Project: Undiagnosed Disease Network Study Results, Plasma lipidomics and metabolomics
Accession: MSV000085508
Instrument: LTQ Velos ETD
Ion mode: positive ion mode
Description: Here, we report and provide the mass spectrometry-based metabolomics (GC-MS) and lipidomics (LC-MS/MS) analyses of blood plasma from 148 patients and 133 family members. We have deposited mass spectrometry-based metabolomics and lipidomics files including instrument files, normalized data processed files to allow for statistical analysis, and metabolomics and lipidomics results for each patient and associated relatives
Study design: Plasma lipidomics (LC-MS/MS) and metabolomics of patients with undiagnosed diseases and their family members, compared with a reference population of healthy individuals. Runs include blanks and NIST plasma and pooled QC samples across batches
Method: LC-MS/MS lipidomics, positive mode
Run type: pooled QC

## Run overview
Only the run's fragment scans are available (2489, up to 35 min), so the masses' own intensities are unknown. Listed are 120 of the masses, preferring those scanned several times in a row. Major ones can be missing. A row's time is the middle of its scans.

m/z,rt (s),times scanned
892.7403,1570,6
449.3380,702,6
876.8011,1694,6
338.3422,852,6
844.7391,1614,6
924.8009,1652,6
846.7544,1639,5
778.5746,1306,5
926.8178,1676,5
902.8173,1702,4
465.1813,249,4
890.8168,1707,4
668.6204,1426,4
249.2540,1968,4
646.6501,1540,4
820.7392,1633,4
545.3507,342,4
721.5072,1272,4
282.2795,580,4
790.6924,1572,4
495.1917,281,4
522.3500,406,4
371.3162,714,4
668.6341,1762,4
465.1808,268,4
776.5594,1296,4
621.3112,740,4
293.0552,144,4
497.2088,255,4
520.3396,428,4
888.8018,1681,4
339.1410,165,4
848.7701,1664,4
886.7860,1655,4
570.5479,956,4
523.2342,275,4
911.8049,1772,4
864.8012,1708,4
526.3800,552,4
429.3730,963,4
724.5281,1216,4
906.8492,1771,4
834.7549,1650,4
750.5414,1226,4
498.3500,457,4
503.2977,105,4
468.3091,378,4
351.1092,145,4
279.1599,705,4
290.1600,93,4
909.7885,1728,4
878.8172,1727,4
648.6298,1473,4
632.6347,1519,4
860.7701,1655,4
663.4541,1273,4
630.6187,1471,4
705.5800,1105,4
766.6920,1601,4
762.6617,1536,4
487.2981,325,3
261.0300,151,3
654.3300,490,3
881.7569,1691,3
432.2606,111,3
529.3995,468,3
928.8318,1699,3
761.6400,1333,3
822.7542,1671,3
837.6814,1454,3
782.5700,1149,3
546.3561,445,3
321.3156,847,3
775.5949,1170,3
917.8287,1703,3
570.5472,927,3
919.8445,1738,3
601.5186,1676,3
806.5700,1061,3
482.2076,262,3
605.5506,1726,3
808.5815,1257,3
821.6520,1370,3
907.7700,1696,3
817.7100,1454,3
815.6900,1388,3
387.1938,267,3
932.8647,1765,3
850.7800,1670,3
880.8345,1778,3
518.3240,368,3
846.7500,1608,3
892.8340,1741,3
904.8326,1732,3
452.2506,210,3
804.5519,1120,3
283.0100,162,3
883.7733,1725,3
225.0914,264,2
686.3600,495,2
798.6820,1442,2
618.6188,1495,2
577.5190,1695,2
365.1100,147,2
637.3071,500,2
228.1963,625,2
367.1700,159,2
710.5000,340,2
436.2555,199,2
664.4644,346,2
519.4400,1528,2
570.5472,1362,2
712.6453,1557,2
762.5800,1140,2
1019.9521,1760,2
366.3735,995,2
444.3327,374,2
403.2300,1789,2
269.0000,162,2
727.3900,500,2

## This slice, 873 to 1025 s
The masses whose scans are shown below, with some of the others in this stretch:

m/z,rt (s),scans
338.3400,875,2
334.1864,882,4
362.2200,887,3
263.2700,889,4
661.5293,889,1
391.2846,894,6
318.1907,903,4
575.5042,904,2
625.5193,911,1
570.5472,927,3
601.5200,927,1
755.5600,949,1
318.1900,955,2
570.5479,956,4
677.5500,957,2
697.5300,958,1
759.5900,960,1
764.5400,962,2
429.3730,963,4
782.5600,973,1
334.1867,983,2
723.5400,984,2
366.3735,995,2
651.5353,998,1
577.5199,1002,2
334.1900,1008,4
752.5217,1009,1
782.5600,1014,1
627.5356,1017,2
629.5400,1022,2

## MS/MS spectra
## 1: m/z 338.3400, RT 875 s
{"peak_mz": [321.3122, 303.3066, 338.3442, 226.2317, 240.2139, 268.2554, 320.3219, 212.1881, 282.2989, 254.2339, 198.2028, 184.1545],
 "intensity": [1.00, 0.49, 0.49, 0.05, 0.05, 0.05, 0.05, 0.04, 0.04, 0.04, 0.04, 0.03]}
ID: Ion formula C22H44NO+; adduct and structure open. This scan alone may not settle the call.

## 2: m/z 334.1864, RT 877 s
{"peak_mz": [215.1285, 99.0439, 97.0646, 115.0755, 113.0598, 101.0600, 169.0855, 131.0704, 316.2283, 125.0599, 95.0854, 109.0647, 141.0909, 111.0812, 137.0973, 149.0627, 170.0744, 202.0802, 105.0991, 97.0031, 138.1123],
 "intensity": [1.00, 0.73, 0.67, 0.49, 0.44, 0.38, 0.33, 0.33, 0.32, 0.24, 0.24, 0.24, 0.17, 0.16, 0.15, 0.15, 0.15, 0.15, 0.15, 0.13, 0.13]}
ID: Best ion formula, uncertain: C15H28NO7+. The call may need more than this one scan. Confidence 0.81.
Assigned peaks: 95.0854 C7H11+ | 97.0646 C6H9O+ | 99.0439 C5H7O2+ | 101.0600 C5H9O2+ | 109.0647 C7H9O+ | 111.0812 C7H11O+ | 113.0598 C6H9O2+ | 115.0755 C6H11O2+ | 125.0599 C7H9O2+ | 131.0704 C6H11O3+ | 137.0973 C9H13O+ | 141.0909 C8H13O2+ | 169.0855 C9H13O3+ | 215.1285 C11H19O4+

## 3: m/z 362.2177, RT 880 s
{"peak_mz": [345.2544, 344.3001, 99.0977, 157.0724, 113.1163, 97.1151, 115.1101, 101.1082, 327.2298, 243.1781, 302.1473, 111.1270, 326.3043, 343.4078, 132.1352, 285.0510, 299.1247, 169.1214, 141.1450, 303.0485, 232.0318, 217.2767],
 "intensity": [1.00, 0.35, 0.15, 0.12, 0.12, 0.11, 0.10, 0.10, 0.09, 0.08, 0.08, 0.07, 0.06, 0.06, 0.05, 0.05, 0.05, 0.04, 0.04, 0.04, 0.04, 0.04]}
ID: Ion formula C17H32NO7+; adduct and structure open. This scan alone may not settle the call.

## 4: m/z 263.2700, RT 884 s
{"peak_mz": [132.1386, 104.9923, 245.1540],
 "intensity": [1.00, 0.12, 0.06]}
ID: Best ion formula, uncertain: C14H35N2O2+. Confidence 0.74.
Assigned peaks: 132.1386 C7H18NO+

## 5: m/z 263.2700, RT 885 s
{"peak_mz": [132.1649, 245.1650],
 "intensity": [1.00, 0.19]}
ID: Best ion formula, uncertain: C14H35N2O2+. This scan alone may not settle the call. Some main peaks are unassigned, so the spectrum may be mixed.

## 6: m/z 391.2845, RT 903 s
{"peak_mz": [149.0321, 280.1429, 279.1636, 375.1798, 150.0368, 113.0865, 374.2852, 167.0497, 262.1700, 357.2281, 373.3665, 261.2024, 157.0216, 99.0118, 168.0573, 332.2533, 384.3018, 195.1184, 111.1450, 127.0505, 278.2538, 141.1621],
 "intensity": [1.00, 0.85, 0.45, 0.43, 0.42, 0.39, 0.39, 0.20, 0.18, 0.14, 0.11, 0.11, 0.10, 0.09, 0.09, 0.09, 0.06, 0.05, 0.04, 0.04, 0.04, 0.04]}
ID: Best ion formula, uncertain: C24H39O4+. This scan alone may not settle the call. Some main peaks are unassigned, so the spectrum may be mixed.

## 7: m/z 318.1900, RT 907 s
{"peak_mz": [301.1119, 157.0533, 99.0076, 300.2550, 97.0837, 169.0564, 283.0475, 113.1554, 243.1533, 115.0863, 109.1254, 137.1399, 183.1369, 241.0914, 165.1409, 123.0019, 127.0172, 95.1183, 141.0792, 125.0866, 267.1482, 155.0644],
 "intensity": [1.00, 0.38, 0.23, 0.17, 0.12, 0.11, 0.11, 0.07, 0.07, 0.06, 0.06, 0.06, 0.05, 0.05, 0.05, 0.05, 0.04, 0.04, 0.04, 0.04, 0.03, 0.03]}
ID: Ion formula C15H28NO6+; adduct and structure open. This scan alone may not settle the call. Some main peaks are unassigned, so the spectrum may be mixed.

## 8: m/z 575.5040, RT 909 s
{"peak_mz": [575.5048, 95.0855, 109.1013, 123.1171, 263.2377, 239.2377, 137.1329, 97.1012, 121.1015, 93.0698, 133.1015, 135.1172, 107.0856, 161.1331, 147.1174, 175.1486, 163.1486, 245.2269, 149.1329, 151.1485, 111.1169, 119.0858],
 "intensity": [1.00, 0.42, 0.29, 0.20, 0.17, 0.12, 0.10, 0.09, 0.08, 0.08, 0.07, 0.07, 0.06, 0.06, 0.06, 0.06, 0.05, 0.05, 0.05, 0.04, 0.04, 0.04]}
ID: Ion formula C37H67O4+; adduct and structure open. Confidence 0.99. Likely class: Glycerolipids.
Assigned peaks: 93.0698 C7H9+ | 95.0855 C7H11+ | 97.1012 C7H13+ | 107.0856 C8H11+ | 109.1013 C8H13+ | 111.1169 C8H15+ | 119.0858 C9H11+ | 121.1015 C9H13+ | 123.1171 C9H15+ | 133.1015 C10H13+ | 135.1172 C10H15+ | 137.1329 C10H17+ | 147.1174 C11H15+ | 149.1329 C11H17+ | 151.1485 C11H19+ | 161.1331 C12H17+ | 163.1486 C12H19+ | 175.1486 C13H19+ | 239.2377 C16H31O+ | 245.2269 C18H29+ | 263.2377 C18H31O+ | 575.5048 precursor

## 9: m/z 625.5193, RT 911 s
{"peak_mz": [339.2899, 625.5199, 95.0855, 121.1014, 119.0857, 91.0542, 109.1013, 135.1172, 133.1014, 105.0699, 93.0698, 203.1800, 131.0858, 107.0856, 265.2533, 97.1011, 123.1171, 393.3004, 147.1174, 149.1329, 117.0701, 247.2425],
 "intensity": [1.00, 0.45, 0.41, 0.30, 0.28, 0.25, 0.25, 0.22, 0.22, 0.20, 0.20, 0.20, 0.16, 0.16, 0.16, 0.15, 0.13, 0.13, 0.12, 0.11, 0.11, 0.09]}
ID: C41H69O4+; most likely C41H70O5 as [M+H-H2O]+. No structure assigned. Confidence 0.98. Likely class: Glycerolipids.
Assigned peaks: 91.0542 C7H7+ | 93.0698 C7H9+ | 95.0855 C7H11+ | 97.1011 C7H13+ | 105.0699 C8H9+ | 107.0856 C8H11+ | 109.1013 C8H13+ | 117.0701 C9H9+ | 119.0857 C9H11+ | 121.1014 C9H13+ | 123.1171 C9H15+ | 131.0858 C10H11+ | 133.1014 C10H13+ | 135.1172 C10H15+ | 147.1174 C11H15+ | 149.1329 C11H17+ | 203.1800 C15H23+ | 247.2425 C18H31+ | 265.2533 C18H33O+ | 339.2899 C21H39O3+ | 393.3004 C24H41O4+ | 625.5199 precursor

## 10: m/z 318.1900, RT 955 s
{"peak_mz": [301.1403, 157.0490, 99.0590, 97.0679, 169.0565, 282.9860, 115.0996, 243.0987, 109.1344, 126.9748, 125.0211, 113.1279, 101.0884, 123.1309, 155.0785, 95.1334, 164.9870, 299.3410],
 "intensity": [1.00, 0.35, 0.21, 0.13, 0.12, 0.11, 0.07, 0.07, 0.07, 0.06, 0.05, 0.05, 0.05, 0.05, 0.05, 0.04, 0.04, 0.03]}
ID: Ion formula C15H28NO6+; adduct and structure open. This scan alone may not settle the call. Some main peaks are unassigned, so the spectrum may be mixed.

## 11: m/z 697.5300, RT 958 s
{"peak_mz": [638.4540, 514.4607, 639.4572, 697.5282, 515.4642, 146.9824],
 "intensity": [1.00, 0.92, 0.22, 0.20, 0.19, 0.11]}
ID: C37H75N2NaO6P+; most likely C37H75N2O6P as [M+Na]+. No structure assigned. Confidence 0.97. Likely class: Sphingolipids.
Assigned peaks: 146.9824 C2H5NaO4P+ | 638.4540 C34H66NNaO6P+ (loss of C3H9N) | 697.5282 precursor

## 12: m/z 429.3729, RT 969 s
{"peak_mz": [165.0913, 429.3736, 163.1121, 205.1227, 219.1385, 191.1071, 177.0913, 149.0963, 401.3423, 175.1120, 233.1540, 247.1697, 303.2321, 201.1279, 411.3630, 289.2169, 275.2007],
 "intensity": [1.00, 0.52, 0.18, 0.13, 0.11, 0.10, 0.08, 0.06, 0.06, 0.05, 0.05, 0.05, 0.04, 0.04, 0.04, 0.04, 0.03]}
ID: Ion formula C29H49O2+; adduct and structure open. Confidence 0.98. Likely class: Prenol lipids.
Assigned peaks: 149.0963 C10H13O+ | 163.1121 C11H15O+ | 165.0913 C10H13O2+ | 175.1120 C12H15O+ | 177.0913 C11H13O2+ | 191.1071 C12H15O2+ | 205.1227 C13H17O2+ | 219.1385 C14H19O2+ | 233.1540 C15H21O2+ | 247.1697 C16H23O2+ | 303.2321 C20H31O2+ | 401.3423 C27H45O2+ (loss of C2H4) | 429.3736 precursor

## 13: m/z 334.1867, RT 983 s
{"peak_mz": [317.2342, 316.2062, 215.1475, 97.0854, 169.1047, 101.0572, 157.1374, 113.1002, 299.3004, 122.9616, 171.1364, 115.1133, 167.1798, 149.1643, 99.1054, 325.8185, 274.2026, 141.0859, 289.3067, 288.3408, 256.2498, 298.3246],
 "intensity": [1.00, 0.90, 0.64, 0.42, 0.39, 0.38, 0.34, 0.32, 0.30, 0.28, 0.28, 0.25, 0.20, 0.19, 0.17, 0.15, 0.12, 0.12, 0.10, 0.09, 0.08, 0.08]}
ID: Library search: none. No formula scored well.

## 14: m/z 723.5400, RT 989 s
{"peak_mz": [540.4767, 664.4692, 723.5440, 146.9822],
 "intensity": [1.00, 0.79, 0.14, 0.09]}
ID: A weak lead: SM 34:2;O2, C39H77N2O6P, [M+Na]+. Confidence 0.55.
Assigned peaks: 146.9822 C2H5NaO4P+ | 664.4692 C36H68NNaO6P+ (loss of C3H9N) | 723.5440 precursor

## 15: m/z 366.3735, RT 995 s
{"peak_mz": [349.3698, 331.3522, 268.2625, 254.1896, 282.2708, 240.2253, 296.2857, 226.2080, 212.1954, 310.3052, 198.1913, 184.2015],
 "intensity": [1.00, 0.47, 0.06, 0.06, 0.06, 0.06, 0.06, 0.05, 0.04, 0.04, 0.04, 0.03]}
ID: Best ion formula, uncertain: C24H48NO+. Confidence 0.68.
Assigned peaks: 268.2625 C17H34NO+ (loss of C7H14)

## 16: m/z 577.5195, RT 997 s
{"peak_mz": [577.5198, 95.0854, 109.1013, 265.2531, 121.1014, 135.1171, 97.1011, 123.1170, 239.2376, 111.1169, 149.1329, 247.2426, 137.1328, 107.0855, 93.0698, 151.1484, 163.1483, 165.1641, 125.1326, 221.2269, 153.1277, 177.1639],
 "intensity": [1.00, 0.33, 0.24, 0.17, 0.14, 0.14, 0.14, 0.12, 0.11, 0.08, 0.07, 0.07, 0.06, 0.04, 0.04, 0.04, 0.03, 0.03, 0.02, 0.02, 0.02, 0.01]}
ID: Ion formula C37H69O4+; adduct and structure open. Confidence 1.00. Likely class: Glycerolipids.
Assigned peaks: 93.0698 C7H9+ | 95.0854 C7H11+ | 97.1011 C7H13+ | 107.0855 C8H11+ | 109.1013 C8H13+ | 111.1169 C8H15+ | 121.1014 C9H13+ | 123.1170 C9H15+ | 125.1326 C9H17+ | 135.1171 C10H15+ | 137.1328 C10H17+ | 149.1329 C11H17+ | 151.1484 C11H19+ | 153.1277 C10H17O+ | 163.1483 C12H19+ | 165.1641 C12H21+ | 177.1639 C13H21+ | 221.2269 C16H29+ | 239.2376 C16H31O+ | 247.2426 C18H31+ | 265.2531 C18H33O+ | 577.5198 precursor

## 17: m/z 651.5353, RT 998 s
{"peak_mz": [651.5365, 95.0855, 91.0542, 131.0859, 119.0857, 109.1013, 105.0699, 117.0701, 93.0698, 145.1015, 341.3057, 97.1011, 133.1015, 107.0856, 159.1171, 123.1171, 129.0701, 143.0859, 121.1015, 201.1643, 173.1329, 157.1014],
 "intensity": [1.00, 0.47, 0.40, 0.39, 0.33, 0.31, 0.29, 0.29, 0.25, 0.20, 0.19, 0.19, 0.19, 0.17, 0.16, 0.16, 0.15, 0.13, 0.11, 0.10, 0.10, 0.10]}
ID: C43H71O4+; most likely C43H72O5 as [M+H-H2O]+. No structure assigned. Confidence 0.95. Likely class: Glycerolipids.
Assigned peaks: 91.0542 C7H7+ | 93.0698 C7H9+ | 95.0855 C7H11+ | 97.1011 C7H13+ | 105.0699 C8H9+ | 107.0856 C8H11+ | 109.1013 C8H13+ | 117.0701 C9H9+ | 119.0857 C9H11+ | 121.1015 C9H13+ | 123.1171 C9H15+ | 129.0701 C10H9+ | 131.0859 C10H11+ | 133.1015 C10H13+ | 143.0859 C11H11+ | 145.1015 C11H13+ | 157.1014 C12H13+ | 159.1171 C12H15+ | 173.1329 C13H17+ | 201.1643 C15H21+ | 341.3057 C21H41O3+ | 651.5365 precursor

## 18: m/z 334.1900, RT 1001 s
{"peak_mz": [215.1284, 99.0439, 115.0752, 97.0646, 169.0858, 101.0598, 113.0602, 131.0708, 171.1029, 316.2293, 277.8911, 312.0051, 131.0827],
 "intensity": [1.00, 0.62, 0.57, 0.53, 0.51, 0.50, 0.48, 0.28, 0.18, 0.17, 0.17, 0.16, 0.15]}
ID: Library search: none. No formula scored well. Low-mass fragments fit 131.0708 C6H11O3+, 113.0602 C6H9O2+.

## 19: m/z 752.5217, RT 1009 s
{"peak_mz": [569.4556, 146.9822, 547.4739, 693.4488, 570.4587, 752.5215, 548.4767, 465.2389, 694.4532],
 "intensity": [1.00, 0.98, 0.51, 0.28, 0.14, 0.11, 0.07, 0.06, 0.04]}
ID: C40H76NNaO8P+; most likely C40H76NO8P as [M+Na]+. No structure assigned. Confidence 0.99. Likely class: Glycerophospholipids.
Assigned peaks: 146.9822 C2H5NaO4P+ | 465.2389 C23H39NaO6P+ | 547.4739 C35H63O4+ | 693.4488 C37H67NaO8P+ (loss of C3H9N) | 752.5215 precursor

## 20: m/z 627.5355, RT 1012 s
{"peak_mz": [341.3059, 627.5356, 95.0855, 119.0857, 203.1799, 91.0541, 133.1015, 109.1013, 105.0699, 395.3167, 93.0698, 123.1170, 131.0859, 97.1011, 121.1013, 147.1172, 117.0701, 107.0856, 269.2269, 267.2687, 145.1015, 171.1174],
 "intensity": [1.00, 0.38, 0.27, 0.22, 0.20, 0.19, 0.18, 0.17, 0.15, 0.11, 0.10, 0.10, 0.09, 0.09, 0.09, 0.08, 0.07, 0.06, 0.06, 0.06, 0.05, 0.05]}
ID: Best ion formula, uncertain: C41H71O4+.
Assigned peaks: 91.0541 C7H7+ | 93.0698 C7H9+ | 95.0855 C7H11+ | 97.1011 C7H13+ | 105.0699 C8H9+ | 107.0856 C8H11+ | 109.1013 C8H13+ | 117.0701 C9H9+ | 119.0857 C9H11+ | 121.1013 C9H13+ | 123.1170 C9H15+ | 131.0859 C10H11+ | 133.1015 C10H13+ | 145.1015 C11H13+ | 147.1172 C11H15+ | 171.1174 C13H15+ | 203.1799 C15H23+ | 267.2687 C18H35O+ | 269.2269 C20H29+ | 341.3059 C21H41O3+ | 395.3167 C24H43O4+ | 627.5356 precursor

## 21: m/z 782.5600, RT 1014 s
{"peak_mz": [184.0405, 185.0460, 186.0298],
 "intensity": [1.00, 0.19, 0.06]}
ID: A weak lead: PC 36:5, C44H78NO8P, [M+H]+. What was isolated is the M+2 isotope of that ion. Confidence 0.56.

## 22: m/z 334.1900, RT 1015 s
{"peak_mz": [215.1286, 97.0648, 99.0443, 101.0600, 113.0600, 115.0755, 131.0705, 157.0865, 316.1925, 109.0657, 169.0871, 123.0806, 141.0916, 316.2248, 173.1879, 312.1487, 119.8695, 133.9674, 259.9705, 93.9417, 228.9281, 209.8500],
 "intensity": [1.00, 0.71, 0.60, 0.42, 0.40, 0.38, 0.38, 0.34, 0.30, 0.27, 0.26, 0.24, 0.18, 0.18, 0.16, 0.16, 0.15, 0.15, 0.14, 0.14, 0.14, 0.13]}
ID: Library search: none. No formula scored well. Low-mass fragments fit 169.0871 C9H13O3+, 157.0865 C8H13O3+, 141.0916 C8H13O2+, 131.0705 C6H11O3+, 123.0806 C8H11O+, 115.0755 C6H11O2+, 113.0600 C6H9O2+, 109.0657 C7H9O+, 101.0600 C5H9O2+, 99.0443 C5H7O2+.

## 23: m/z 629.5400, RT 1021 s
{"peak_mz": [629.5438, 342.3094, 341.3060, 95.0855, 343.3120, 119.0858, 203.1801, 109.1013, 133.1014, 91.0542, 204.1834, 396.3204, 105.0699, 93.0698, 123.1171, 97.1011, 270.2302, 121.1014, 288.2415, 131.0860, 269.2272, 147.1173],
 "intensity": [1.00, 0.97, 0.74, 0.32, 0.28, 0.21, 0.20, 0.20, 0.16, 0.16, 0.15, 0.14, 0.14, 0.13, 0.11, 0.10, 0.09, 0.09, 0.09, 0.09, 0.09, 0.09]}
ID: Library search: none. No formula scored well. Low-mass fragments fit 147.1173 C11H15+, 133.1014 C10H13+, 131.0860 C10H11+, 123.1171 C9H15+, 121.1014 C9H13+, 119.0858 C9H11+, 109.1013 C8H13+, 105.0699 C8H9+, 97.1011 C7H13+, 95.0855 C7H11+, 93.0698 C7H9+, 91.0542 C7H7+. Commonly read as 91.0542 (benzyl or tropylium), though other structures fit.

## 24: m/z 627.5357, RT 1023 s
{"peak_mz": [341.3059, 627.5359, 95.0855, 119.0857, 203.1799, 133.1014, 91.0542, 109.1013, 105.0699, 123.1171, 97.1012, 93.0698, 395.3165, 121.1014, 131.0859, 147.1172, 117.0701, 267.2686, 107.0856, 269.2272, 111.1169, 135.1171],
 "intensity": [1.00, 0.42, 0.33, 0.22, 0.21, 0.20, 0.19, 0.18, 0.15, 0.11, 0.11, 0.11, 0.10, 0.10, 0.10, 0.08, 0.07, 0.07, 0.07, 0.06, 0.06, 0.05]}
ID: Best ion formula, uncertain: C41H71O4+.
Assigned peaks: 91.0542 C7H7+ | 93.0698 C7H9+ | 95.0855 C7H11+ | 97.1012 C7H13+ | 105.0699 C8H9+ | 107.0856 C8H11+ | 109.1013 C8H13+ | 111.1169 C8H15+ | 117.0701 C9H9+ | 119.0857 C9H11+ | 121.1014 C9H13+ | 123.1171 C9H15+ | 131.0859 C10H11+ | 133.1014 C10H13+ | 135.1171 C10H15+ | 147.1172 C11H15+ | 203.1799 C15H23+ | 267.2686 C18H35O+ | 269.2272 C20H29+ | 341.3059 C21H41O3+ | 395.3165 C24H43O4+ | 627.5359 precursor

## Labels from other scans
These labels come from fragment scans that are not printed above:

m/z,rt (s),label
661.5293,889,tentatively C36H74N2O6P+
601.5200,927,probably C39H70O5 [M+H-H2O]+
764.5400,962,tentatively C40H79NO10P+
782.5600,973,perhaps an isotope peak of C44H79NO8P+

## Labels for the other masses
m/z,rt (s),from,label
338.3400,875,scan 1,probably C22H44NO+
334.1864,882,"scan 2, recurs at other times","tentatively C15H28NO7+ (perhaps background, or a peak's tail)"
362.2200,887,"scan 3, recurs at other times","probably C17H32NO7+ (perhaps background, or a peak's tail)"
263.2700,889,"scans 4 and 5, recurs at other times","tentatively C14H35N2O2+ (perhaps background, or a peak's tail)"
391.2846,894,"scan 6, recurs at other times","tentatively C24H39O4+ (the spectrum may be mixed) (perhaps background, or a peak's tail)"
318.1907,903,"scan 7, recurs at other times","probably C15H28NO6+ (the spectrum may be mixed) (perhaps background, or a peak's tail)"
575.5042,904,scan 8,C37H67O4+
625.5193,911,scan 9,probably C41H70O5 [M+H-H2O]+
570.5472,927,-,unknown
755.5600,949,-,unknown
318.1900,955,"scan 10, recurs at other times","probably C15H28NO6+ (the spectrum may be mixed) (perhaps background, or a peak's tail)"
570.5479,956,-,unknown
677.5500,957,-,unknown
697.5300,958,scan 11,probably C37H75N2O6P [M+Na]+
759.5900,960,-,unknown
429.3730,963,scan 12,C29H49O2+
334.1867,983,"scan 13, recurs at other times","unknown (perhaps background, or a peak's tail)"
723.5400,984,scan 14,"tentatively SM 34:2;O2, C39H77N2O6P [M+Na]+"
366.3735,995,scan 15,tentatively C24H48NO+
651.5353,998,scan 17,probably C43H72O5 [M+H-H2O]+
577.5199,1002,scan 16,C37H69O4+
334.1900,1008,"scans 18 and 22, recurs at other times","unknown (perhaps background, or a peak's tail)"
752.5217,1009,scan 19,probably C40H76NO8P [M+Na]+
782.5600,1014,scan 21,perhaps an isotope peak of C44H79NO8P+
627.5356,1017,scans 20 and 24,tentatively C41H71O4+
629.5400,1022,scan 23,unknown